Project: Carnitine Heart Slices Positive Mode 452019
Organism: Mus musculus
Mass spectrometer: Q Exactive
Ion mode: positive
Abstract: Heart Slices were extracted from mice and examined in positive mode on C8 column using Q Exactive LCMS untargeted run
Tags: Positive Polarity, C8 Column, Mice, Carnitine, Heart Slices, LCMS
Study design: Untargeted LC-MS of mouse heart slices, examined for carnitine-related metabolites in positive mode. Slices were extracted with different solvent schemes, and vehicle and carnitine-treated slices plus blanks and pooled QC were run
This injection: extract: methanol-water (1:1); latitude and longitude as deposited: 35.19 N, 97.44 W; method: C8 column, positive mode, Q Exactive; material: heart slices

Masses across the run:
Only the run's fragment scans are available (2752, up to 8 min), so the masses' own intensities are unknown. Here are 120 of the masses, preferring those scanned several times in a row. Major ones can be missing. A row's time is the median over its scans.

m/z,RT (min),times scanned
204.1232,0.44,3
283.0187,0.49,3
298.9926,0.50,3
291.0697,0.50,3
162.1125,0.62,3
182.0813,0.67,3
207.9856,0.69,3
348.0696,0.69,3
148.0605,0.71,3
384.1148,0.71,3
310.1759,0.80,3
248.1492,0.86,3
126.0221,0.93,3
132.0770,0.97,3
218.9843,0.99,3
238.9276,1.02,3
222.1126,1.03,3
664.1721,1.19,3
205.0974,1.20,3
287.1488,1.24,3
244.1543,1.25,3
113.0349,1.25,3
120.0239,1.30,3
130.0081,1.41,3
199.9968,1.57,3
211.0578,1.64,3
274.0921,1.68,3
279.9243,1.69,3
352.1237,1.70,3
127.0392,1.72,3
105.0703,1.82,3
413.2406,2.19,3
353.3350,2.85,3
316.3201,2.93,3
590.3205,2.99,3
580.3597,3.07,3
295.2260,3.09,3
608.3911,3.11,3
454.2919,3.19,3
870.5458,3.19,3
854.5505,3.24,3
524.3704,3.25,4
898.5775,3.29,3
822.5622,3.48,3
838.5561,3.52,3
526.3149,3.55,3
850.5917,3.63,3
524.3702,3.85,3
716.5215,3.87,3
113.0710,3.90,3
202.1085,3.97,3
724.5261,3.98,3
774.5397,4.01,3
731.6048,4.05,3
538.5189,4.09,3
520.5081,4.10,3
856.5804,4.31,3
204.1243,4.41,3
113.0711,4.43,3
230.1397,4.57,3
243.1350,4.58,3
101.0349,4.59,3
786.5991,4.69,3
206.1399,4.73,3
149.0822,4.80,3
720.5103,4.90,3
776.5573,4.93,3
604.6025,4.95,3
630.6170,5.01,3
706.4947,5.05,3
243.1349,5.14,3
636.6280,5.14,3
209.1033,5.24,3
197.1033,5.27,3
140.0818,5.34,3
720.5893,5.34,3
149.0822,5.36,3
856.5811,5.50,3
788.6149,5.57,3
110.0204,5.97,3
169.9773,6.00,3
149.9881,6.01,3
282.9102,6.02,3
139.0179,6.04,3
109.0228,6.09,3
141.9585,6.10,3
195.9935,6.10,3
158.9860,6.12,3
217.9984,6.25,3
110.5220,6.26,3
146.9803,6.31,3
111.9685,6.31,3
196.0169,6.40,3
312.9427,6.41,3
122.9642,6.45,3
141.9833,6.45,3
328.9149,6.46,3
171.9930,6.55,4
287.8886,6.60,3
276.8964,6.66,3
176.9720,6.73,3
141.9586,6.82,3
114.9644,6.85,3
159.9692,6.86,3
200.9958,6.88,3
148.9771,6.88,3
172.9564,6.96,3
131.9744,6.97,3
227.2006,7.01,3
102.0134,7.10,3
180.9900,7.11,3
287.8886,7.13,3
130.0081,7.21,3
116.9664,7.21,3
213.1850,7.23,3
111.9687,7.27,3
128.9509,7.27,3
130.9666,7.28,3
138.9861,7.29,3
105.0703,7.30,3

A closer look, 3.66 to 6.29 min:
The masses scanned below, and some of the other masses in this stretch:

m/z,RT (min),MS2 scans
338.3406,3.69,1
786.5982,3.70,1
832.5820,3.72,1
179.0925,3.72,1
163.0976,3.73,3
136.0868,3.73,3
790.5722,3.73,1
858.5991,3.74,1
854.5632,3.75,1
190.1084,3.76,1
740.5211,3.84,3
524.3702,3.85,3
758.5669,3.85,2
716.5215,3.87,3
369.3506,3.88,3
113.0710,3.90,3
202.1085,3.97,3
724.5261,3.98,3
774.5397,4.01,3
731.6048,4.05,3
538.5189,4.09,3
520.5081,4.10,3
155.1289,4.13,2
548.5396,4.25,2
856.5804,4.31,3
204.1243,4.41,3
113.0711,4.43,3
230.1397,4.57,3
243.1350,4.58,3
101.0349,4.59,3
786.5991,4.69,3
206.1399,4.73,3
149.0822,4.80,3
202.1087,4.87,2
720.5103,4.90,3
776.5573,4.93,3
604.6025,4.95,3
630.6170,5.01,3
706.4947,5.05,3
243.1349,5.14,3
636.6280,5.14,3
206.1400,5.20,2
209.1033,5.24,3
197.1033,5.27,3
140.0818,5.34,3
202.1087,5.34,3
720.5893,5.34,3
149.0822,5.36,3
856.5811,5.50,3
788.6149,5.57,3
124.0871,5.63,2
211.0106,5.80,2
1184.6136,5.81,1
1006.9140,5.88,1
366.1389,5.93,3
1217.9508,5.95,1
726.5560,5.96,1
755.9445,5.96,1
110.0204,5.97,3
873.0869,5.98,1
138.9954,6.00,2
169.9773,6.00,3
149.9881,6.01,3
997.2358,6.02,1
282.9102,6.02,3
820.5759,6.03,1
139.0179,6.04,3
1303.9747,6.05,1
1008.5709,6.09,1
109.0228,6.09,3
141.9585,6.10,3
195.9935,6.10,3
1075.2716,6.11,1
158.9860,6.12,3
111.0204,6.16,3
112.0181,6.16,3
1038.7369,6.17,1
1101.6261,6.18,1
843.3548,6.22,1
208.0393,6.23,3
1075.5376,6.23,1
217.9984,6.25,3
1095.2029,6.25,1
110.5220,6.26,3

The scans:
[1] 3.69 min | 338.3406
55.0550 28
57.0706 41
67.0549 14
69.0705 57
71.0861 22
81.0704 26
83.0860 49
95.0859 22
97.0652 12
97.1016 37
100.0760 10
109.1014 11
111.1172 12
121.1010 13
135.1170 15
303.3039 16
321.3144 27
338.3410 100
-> Lipid FA 22:1 amide (C22H43NO, [M+H]+), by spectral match.
Assigned peaks:
- 55.0550: C4H7+
- 57.0706: C4H9+
- 67.0549: C5H7+
- 69.0705: C5H9+
- 71.0861: C5H11+
- 81.0704: C6H9+
- 83.0860: C6H11+
- 95.0859: C7H11+
- 97.0652: C6H9O+
- 97.1016: C7H13+
- 100.0760: C5H10NO+
- 109.1014: C8H13+
- 111.1172: C8H15+
- 121.1010: C9H13+
- 135.1170: C10H15+
- 338.3410: C22H44NO+ (precursor)

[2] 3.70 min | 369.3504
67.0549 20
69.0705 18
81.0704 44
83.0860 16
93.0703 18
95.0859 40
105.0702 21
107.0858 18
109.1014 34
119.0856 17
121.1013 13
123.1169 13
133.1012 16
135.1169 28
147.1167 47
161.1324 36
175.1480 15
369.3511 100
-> Composition C27H45+; not identified further. Estimated probability 1.00. Class: Steroids and steroid derivatives.
Assigned peaks:
- 67.0549: C5H7+
- 69.0705: C5H9+
- 81.0704: C6H9+
- 83.0860: C6H11+
- 93.0703: C7H9+
- 95.0859: C7H11+
- 105.0702: C8H9+
- 107.0858: C8H11+
- 109.1014: C8H13+
- 119.0856: C9H11+
- 121.1013: C9H13+
- 123.1169: C9H15+
- 133.1012: C10H13+
- 135.1169: C10H15+
- 147.1167: C11H15+
- 161.1324: C12H17+
- 175.1480: C13H19+
- 369.3511: C27H45+ (precursor)

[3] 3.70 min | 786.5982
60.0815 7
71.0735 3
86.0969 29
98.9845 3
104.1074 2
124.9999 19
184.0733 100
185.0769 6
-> Lipid: PC 36:2 (C44H84NO8P, [M+H]+). Sum composition; the individual chains are not resolved.
Assigned peaks:
- 60.0815: C3H10N+
- 86.0969: C5H12N+
- 124.9999: C2H6O4P+
- 184.0733: C5H15NO4P+

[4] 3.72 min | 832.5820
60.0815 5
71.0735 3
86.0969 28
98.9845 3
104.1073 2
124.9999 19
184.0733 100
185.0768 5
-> PC 40:7, C48H82NO8P, [M+H]+; phosphatidylcholine by its class-specific fragments.
Assigned peaks:
- 60.0815: C3H10N+
- 86.0969: C5H12N+
- 124.9999: C2H6O4P+
- 184.0733: C5H15NO4P+

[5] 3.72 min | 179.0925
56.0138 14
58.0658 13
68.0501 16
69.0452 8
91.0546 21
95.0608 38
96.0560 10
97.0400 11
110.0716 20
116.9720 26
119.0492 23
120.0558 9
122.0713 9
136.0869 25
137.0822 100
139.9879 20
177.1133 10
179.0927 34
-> Composition C8H11N4O+; not identified further. Estimated probability 0.91.
Structure candidates for C8H10N4O [M+H]+, most likely first:
- 5-methyl-3-[(4-methylpyrazol-1-yl)methyl]-1,2,4-oxadiazole, Cc1cnn(Cc2noc(C)n2)c1 (0.07)
- 5-methyl-3-[(5-methylpyrazol-1-yl)methyl]-1,2,4-oxadiazole, Cc1nc(Cn2nccc2C)no1 (0.05)
- none of these (0.88)
Assigned peaks:
- 56.0138: C2H2NO+
- 58.0658: C3H8N+
- 68.0501: C4H6N+
- 69.0452: C3H5N2+
- 95.0608: C5H7N2+ loss of C3H4N2O
- 96.0560: C4H6N3+ loss of C4H5NO
- 97.0400: C4H5N2O+ loss of C4H6N2
- 110.0716: C5H8N3+ loss of C3H3NO
- 120.0558: C6H6N3+ loss of C2H5NO
- 122.0713: C6H8N3+ loss of C2H3NO
- 136.0869: C7H10N3+ loss of HNCO
- 137.0822: C6H9N4+ loss of C2H2O
- 179.0927: C8H11N4O+ (precursor)

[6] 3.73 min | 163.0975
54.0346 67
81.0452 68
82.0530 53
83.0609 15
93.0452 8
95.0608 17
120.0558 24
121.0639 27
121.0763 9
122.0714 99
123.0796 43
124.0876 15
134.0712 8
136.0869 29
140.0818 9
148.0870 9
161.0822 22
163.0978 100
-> Composition C8H11N4+; not identified further. Estimated probability 1.00.
Assigned peaks:
- 54.0346: C3H4N+
- 81.0452: C4H5N2+ loss of C4H6N2
- 83.0609: C4H7N2+ loss of C4H4N2
- 93.0452: C5H5N2+ loss of C3H6N2
- 95.0608: C5H7N2+ loss of C3H4N2
- 120.0558: C6H6N3+ loss of C2H5N
- 121.0639: C6H7N3+•
- 121.0763: C7H9N2+ loss of CH2N2
- 122.0714: C6H8N3+ loss of C2H3N
- 123.0796: C6H9N3+•
- 124.0876: C6H10N3+ loss of C2HN
- 134.0712: C7H8N3+ loss of CH3N
- 136.0869: C7H10N3+ loss of HCN
- 163.0978: C8H11N4+ (precursor)

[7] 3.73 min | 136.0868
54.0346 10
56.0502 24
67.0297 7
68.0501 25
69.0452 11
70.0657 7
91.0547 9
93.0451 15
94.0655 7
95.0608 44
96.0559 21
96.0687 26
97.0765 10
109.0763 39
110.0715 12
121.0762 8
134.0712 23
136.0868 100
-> Composition C7H10N3+; not identified further. Estimated probability 1.00.
Assigned peaks:
- 54.0346: C3H4N+ loss of C4H6N2
- 56.0502: C3H6N+ loss of C4H4N2
- 67.0297: C3H3N2+ loss of C4H7N
- 68.0501: C4H6N+ loss of C3H4N2
- 69.0452: C3H5N2+ loss of C4H5N
- 70.0657: C4H8N+ loss of C3H2N2
- 93.0451: C5H5N2+ loss of C2H5N
- 94.0655: C6H8N+ loss of CH2N2
- 95.0608: C5H7N2+ loss of C2H3N
- 96.0559: C4H6N3+ loss of C3H4
- 97.0765: C5H9N2+ loss of C2HN
- 109.0763: C6H9N2+ loss of HCN
- 110.0715: C5H8N3+ loss of C2H2
- 136.0868: C7H10N3+ (precursor)

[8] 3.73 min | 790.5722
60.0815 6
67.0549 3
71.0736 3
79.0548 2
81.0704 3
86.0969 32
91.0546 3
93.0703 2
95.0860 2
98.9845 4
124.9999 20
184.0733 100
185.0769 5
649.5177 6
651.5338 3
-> ether phosphatidylcholine; PC O-38:7; C46H80NO7P; [M+H]+. Sum composition; the individual chains are not resolved.
Assigned peaks:
- 60.0815: C3H10N+
- 86.0969: C5H12N+
- 124.9999: C2H6O4P+
- 184.0733: C5H15NO4P+
- 649.5177: C36H74O7P+

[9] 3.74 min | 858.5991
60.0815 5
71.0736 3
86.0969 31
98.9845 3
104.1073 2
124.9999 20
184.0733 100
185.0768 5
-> [M+H]+ of PC 42:8, C50H84NO8P (rule-based lipid annotation). Sum composition; the individual chains are not resolved.
Assigned peaks:
- 60.0815: C3H10N+
- 86.0969: C5H12N+
- 124.9999: C2H6O4P+
- 184.0733: C5H15NO4P+

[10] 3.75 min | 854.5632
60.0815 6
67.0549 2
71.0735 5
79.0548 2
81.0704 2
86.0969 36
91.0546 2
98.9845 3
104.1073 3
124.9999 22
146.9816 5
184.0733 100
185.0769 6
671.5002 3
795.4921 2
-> Elutes with scan 4, and together they fit one molecule, C48H82NO8P, as [M+H]+ there and [M+Na]+ here. Going by this scan only: Likely the lipid PC 42:10 (C50H80NO8P, [M+H]+). A better scan would help confirm this. Estimated probability 0.81.
Assigned peaks:
- 60.0815: C3H10N+
- 86.0969: C5H12N+
- 124.9999: C2H6O4P+
- 184.0733: C5H15NO4P+

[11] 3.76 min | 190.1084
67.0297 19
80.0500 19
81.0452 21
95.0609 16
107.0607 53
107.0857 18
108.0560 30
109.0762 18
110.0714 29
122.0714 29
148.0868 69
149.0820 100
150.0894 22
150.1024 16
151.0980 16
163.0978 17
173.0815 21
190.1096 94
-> Composition C9H12N5+; not identified further. Estimated probability 0.99.
Assigned peaks:
- 67.0297: C3H3N2+
- 80.0500: C5H6N+
- 81.0452: C4H5N2+
- 95.0609: C5H7N2+ loss of C4H5N3
- 107.0607: C6H7N2+ loss of C3H5N3
- 108.0560: C5H6N3+ loss of C4H6N2
- 109.0762: C6H9N2+ loss of C3H3N3
- 110.0714: C5H8N3+ loss of C4H4N2
- 122.0714: C6H8N3+ loss of C3H4N2
- 148.0868: C8H10N3+ loss of CH2N2
- 149.0820: C7H9N4+ loss of C2H3N
- 150.1024: C8H12N3+ loss of CN2
- 151.0980: C7H11N4+ loss of C2HN
- 163.0978: C8H11N4+ loss of HCN
- 190.1096: C9H12N5+ (precursor)

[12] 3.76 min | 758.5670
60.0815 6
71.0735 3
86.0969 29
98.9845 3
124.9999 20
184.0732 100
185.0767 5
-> Level 3: PC 34:2 | C42H80NO8P | [M+H]+.
Assigned peaks:
- 60.0815: C3H10N+
- 86.0969: C5H12N+
- 124.9999: C2H6O4P+
- 184.0732: C5H15NO4P+

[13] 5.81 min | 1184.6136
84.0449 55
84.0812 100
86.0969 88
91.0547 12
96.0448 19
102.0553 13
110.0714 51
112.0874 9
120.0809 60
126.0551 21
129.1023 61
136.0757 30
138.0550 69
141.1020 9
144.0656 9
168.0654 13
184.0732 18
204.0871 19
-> By mass alone: 144.0656 C6H10NO3+, 120.0809 C8H10N+, 112.0874 C5H10N3+, 110.0714 C5H8N3+, 102.0553 C4H8NO2+, 96.0448 C5H6NO+, 91.0547 C7H7+, 86.0969 C5H12N+, 84.0812 C5H10N+, 84.0449 C4H6NO+.

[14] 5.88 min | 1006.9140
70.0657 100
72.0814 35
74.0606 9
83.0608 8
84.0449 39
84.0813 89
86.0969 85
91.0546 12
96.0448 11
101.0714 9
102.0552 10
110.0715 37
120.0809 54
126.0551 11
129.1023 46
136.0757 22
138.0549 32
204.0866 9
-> By mass alone: 120.0809 C8H10N+, 110.0715 C5H8N3+, 102.0552 C4H8NO2+, 101.0714 C4H9N2O+, 96.0448 C5H6NO+, 91.0546 C7H7+, 86.0969 C5H12N+, 84.0813 C5H10N+, 84.0449 C4H6NO+, 83.0608 C4H7N2+, 74.0606 C3H8NO+, 72.0814 C4H10N+, 70.0657 C4H8N+.

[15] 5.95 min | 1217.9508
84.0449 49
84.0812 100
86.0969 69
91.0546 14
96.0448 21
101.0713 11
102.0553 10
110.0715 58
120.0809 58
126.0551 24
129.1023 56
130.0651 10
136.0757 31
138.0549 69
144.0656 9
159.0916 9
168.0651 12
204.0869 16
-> By mass alone: 159.0916 C10H11N2+, 144.0656 C6H10NO3+, 130.0651 C9H8N+, 120.0809 C8H10N+, 110.0715 C5H8N3+, 102.0553 C4H8NO2+, 101.0713 C4H9N2O+, 96.0448 C5H6NO+, 91.0546 C7H7+, 86.0969 C5H12N+, 84.0812 C5H10N+, 84.0449 C4H6NO+.

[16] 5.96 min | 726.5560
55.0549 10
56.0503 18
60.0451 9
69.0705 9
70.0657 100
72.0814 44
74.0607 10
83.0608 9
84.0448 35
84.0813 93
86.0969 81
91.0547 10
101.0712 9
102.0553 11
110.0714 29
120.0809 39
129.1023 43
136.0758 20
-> By mass alone: 120.0809 C8H10N+, 110.0714 C5H8N3+, 102.0553 C4H8NO2+, 101.0712 C4H9N2O+, 91.0547 C7H7+, 86.0969 C5H12N+, 84.0813 C5H10N+, 84.0448 C4H6NO+, 83.0608 C4H7N2+, 74.0607 C3H8NO+, 72.0814 C4H10N+, 70.0657 C4H8N+, 69.0705 C5H9+, 60.0451 C2H6NO+, 56.0503 C3H6N+, 55.0549 C4H7+. Tentative formulas, best first: C47H72N3O3+, score 0.11.

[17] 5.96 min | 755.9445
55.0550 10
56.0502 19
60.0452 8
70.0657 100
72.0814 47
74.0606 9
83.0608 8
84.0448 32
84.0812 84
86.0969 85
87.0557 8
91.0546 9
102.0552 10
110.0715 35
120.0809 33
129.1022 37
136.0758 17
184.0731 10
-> By mass alone: 120.0809 C8H10N+, 110.0715 C5H8N3+, 102.0552 C4H8NO2+, 91.0546 C7H7+, 87.0557 C3H7N2O+, 86.0969 C5H12N+, 84.0812 C5H10N+, 84.0448 C4H6NO+, 83.0608 C4H7N2+, 74.0606 C3H8NO+, 72.0814 C4H10N+, 70.0657 C4H8N+, 60.0452 C2H6NO+, 56.0502 C3H6N+, 55.0550 C4H7+.

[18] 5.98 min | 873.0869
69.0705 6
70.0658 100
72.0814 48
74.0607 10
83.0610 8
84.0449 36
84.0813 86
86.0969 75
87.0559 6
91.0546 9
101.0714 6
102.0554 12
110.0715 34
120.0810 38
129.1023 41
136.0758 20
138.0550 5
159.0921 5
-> By mass alone: 120.0810 C8H10N+, 110.0715 C5H8N3+, 102.0554 C4H8NO2+, 101.0714 C4H9N2O+, 91.0546 C7H7+, 87.0559 C3H7N2O+, 86.0969 C5H12N+, 84.0813 C5H10N+, 84.0449 C4H6NO+, 83.0610 C4H7N2+, 74.0607 C3H8NO+, 72.0814 C4H10N+, 70.0658 C4H8N+, 69.0705 C5H9+.

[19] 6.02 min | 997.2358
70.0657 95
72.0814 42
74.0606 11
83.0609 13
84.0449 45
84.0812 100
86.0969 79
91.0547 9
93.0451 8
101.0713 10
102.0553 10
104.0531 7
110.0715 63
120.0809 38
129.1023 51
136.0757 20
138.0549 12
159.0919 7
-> By mass alone: 159.0919 C10H11N2+, 120.0809 C8H10N+, 110.0715 C5H8N3+, 102.0553 C4H8NO2+, 101.0713 C4H9N2O+, 93.0451 C5H5N2+, 91.0547 C7H7+, 86.0969 C5H12N+, 84.0812 C5H10N+, 84.0449 C4H6NO+, 83.0609 C4H7N2+, 74.0606 C3H8NO+, 72.0814 C4H10N+, 70.0657 C4H8N+.

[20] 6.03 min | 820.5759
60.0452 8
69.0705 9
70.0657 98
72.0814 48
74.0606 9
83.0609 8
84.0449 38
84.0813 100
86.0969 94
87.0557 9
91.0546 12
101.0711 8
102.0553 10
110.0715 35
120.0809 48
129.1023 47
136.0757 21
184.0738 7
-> By mass alone: 120.0809 C8H10N+, 110.0715 C5H8N3+, 102.0553 C4H8NO2+, 101.0711 C4H9N2O+, 91.0546 C7H7+, 87.0557 C3H7N2O+, 86.0969 C5H12N+, 84.0813 C5H10N+, 84.0449 C4H6NO+, 83.0609 C4H7N2+, 74.0606 C3H8NO+, 72.0814 C4H10N+, 70.0657 C4H8N+, 69.0705 C5H9+, 60.0452 C2H6NO+.

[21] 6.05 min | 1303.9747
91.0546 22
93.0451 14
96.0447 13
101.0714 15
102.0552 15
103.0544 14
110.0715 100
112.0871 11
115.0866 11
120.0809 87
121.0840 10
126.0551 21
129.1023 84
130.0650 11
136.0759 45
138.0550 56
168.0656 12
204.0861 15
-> By mass alone: 130.0650 C9H8N+, 120.0809 C8H10N+, 115.0866 C5H11N2O+, 112.0871 C5H10N3+, 110.0715 C5H8N3+, 103.0544 C8H7+, 102.0552 C4H8NO2+, 101.0714 C4H9N2O+, 96.0447 C5H6NO+, 93.0451 C5H5N2+, 91.0546 C7H7+.

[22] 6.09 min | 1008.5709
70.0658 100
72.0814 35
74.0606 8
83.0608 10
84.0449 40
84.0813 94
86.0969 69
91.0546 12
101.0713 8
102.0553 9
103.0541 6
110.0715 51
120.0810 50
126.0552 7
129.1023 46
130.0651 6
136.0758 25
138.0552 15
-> By mass alone: 130.0651 C9H8N+, 126.0552 C6H8NO2+, 120.0810 C8H10N+, 110.0715 C5H8N3+, 103.0541 C8H7+, 102.0553 C4H8NO2+, 101.0713 C4H9N2O+, 91.0546 C7H7+, 86.0969 C5H12N+, 84.0813 C5H10N+, 84.0449 C4H6NO+, 83.0608 C4H7N2+, 74.0606 C3H8NO+, 72.0814 C4H10N+, 70.0658 C4H8N+.

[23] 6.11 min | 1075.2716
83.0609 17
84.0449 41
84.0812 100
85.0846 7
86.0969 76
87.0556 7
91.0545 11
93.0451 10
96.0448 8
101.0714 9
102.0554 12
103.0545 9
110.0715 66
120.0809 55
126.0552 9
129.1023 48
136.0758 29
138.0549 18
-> By mass alone: 126.0552 C6H8NO2+, 120.0809 C8H10N+, 110.0715 C5H8N3+, 103.0545 C8H7+, 102.0554 C4H8NO2+, 101.0714 C4H9N2O+, 96.0448 C5H6NO+, 93.0451 C5H5N2+, 91.0545 C7H7+, 87.0556 C3H7N2O+, 86.0969 C5H12N+, 84.0812 C5H10N+, 84.0449 C4H6NO+, 83.0609 C4H7N2+.

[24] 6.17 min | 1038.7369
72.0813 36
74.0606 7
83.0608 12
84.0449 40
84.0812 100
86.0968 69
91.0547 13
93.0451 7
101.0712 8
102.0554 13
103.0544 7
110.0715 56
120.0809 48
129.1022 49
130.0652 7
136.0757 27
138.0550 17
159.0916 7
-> By mass alone: 159.0916 C10H11N2+, 130.0652 C9H8N+, 120.0809 C8H10N+, 110.0715 C5H8N3+, 103.0544 C8H7+, 102.0554 C4H8NO2+, 101.0712 C4H9N2O+, 93.0451 C5H5N2+, 91.0547 C7H7+, 86.0968 C5H12N+, 84.0812 C5H10N+, 84.0449 C4H6NO+, 83.0608 C4H7N2+, 74.0606 C3H8NO+, 72.0813 C4H10N+.

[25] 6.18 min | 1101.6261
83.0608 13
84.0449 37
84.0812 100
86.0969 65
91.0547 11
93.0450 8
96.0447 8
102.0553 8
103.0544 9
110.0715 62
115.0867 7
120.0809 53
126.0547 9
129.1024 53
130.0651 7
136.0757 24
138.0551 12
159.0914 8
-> By mass alone: 159.0914 C10H11N2+, 130.0651 C9H8N+, 120.0809 C8H10N+, 115.0867 C5H11N2O+, 110.0715 C5H8N3+, 103.0544 C8H7+, 102.0553 C4H8NO2+, 96.0447 C5H6NO+, 93.0450 C5H5N2+, 91.0547 C7H7+, 86.0969 C5H12N+, 84.0812 C5H10N+, 84.0449 C4H6NO+, 83.0608 C4H7N2+.

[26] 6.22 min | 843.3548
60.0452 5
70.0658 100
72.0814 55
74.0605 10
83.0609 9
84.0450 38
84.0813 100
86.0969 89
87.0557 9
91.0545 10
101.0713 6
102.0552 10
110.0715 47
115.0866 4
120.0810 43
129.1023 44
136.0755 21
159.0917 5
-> By mass alone: 159.0917 C10H11N2+, 120.0810 C8H10N+, 110.0715 C5H8N3+, 102.0552 C4H8NO2+, 101.0713 C4H9N2O+, 91.0545 C7H7+, 87.0557 C3H7N2O+, 86.0969 C5H12N+, 84.0813 C5H10N+, 84.0450 C4H6NO+, 83.0609 C4H7N2+, 74.0605 C3H8NO+, 72.0814 C4H10N+, 70.0658 C4H8N+.

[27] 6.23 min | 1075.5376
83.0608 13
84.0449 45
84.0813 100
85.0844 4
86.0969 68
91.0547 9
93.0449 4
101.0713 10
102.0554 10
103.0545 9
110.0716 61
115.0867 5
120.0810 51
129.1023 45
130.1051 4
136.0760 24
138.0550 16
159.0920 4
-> By mass alone: 136.0760 C8H10NO+, 120.0810 C8H10N+, 115.0867 C5H11N2O+, 110.0716 C5H8N3+, 103.0545 C8H7+, 102.0554 C4H8NO2+, 101.0713 C4H9N2O+, 91.0547 C7H7+, 86.0969 C5H12N+, 84.0813 C5H10N+, 84.0449 C4H6NO+, 83.0608 C4H7N2+.

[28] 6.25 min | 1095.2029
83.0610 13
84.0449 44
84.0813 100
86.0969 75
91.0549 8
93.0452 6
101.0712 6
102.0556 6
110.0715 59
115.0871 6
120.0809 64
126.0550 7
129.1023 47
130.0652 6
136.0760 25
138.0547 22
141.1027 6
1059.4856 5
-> By mass alone: 141.1027 C7H13N2O+, 136.0760 C8H10NO+, 130.0652 C9H8N+, 120.0809 C8H10N+, 115.0871 C5H11N2O+, 110.0715 C5H8N3+, 102.0556 C4H8NO2+, 101.0712 C4H9N2O+, 93.0452 C5H5N2+, 91.0549 C7H7+, 86.0969 C5H12N+, 84.0813 C5H10N+, 84.0449 C4H6NO+, 83.0610 C4H7N2+.

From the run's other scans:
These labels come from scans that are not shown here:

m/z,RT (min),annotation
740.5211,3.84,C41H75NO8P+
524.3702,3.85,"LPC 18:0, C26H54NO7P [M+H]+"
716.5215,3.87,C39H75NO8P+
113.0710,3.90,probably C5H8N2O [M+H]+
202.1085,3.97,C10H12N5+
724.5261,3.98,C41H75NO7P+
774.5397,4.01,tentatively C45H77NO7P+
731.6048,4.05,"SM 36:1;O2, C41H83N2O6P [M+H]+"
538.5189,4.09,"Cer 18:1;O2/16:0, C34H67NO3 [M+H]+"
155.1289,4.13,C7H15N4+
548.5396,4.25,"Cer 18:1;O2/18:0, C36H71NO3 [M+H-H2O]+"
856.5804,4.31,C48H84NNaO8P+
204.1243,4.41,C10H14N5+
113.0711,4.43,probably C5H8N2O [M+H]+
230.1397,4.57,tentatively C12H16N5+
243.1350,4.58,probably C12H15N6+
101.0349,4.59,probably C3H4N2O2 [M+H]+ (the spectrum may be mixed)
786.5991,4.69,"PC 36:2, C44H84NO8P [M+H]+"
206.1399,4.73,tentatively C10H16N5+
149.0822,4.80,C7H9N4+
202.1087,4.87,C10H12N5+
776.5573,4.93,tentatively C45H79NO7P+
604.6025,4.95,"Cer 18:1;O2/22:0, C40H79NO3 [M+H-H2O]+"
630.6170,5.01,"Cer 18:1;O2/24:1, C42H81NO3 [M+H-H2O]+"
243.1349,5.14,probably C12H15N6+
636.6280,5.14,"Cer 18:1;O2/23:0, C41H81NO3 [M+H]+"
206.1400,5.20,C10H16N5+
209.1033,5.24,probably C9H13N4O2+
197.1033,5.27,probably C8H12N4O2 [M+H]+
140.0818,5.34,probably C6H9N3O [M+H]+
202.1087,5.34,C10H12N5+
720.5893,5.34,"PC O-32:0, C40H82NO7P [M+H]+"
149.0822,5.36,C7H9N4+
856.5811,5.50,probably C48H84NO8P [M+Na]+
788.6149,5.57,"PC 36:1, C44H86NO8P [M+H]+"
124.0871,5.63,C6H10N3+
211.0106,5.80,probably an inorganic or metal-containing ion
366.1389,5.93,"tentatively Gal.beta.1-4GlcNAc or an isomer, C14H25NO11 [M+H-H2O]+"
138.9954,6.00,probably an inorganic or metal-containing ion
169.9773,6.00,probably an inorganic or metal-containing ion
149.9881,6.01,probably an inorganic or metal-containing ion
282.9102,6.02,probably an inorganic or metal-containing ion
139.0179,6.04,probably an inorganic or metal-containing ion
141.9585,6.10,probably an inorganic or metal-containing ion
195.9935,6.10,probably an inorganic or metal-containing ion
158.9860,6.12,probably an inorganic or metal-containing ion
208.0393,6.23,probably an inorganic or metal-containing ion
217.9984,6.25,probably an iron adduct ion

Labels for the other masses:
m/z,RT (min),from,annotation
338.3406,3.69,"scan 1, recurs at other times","putatively FA 22:1 amide, C22H43NO [M+H]+, usually a lab contaminant (perhaps background, or a peak's tail)"
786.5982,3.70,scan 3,"PC 36:2, C44H84NO8P [M+H]+"
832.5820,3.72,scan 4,"PC 40:7, C48H82NO8P [M+H]+"
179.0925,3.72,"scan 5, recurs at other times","C8H11N4O+ (perhaps background, or a peak's tail)"
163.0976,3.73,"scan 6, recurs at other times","C8H11N4+ (perhaps background, or a peak's tail)"
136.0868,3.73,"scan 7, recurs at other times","C7H10N3+ (perhaps background, or a peak's tail)"
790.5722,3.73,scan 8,"PC O-38:7, C46H80NO7P [M+H]+"
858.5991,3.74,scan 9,"PC 42:8, C50H84NO8P [M+H]+"
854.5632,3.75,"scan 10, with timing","likely PC 42:10, C50H80NO8P [M+H]+, though it may just be [M+Na]+ of the molecule that gives 832.5820 (PC 40:7)"
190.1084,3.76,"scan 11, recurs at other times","C9H12N5+ (perhaps background, or a peak's tail)"
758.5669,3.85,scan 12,"PC 34:2, C42H80NO8P [M+H]+"
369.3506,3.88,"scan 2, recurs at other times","C27H45+ (perhaps background, or a peak's tail)"
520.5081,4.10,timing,probably [M+H-H2O]+ of the molecule that gives 538.5189 (Cer 18:1;O2/16:0)
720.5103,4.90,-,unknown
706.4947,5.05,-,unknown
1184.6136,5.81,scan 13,unknown
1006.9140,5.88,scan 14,unknown
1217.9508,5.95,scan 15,unknown
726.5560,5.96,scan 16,unknown
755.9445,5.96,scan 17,unknown
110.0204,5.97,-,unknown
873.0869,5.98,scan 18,unknown
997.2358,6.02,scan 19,unknown
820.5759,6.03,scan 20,unknown
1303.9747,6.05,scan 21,unknown
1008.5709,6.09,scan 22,unknown
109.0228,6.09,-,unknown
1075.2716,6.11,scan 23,unknown
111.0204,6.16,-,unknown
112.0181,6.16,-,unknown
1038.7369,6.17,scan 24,unknown
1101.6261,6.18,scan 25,unknown
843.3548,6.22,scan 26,unknown
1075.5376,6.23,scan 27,unknown
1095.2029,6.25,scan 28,unknown
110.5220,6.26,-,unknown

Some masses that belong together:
- At 4.09 min, 2 masses probably come from one molecule, Cer 18:1;O2/16:0 (C34H67NO3): 538.5189 [M+H]+ and 520.5081 [M+H-H2O]+.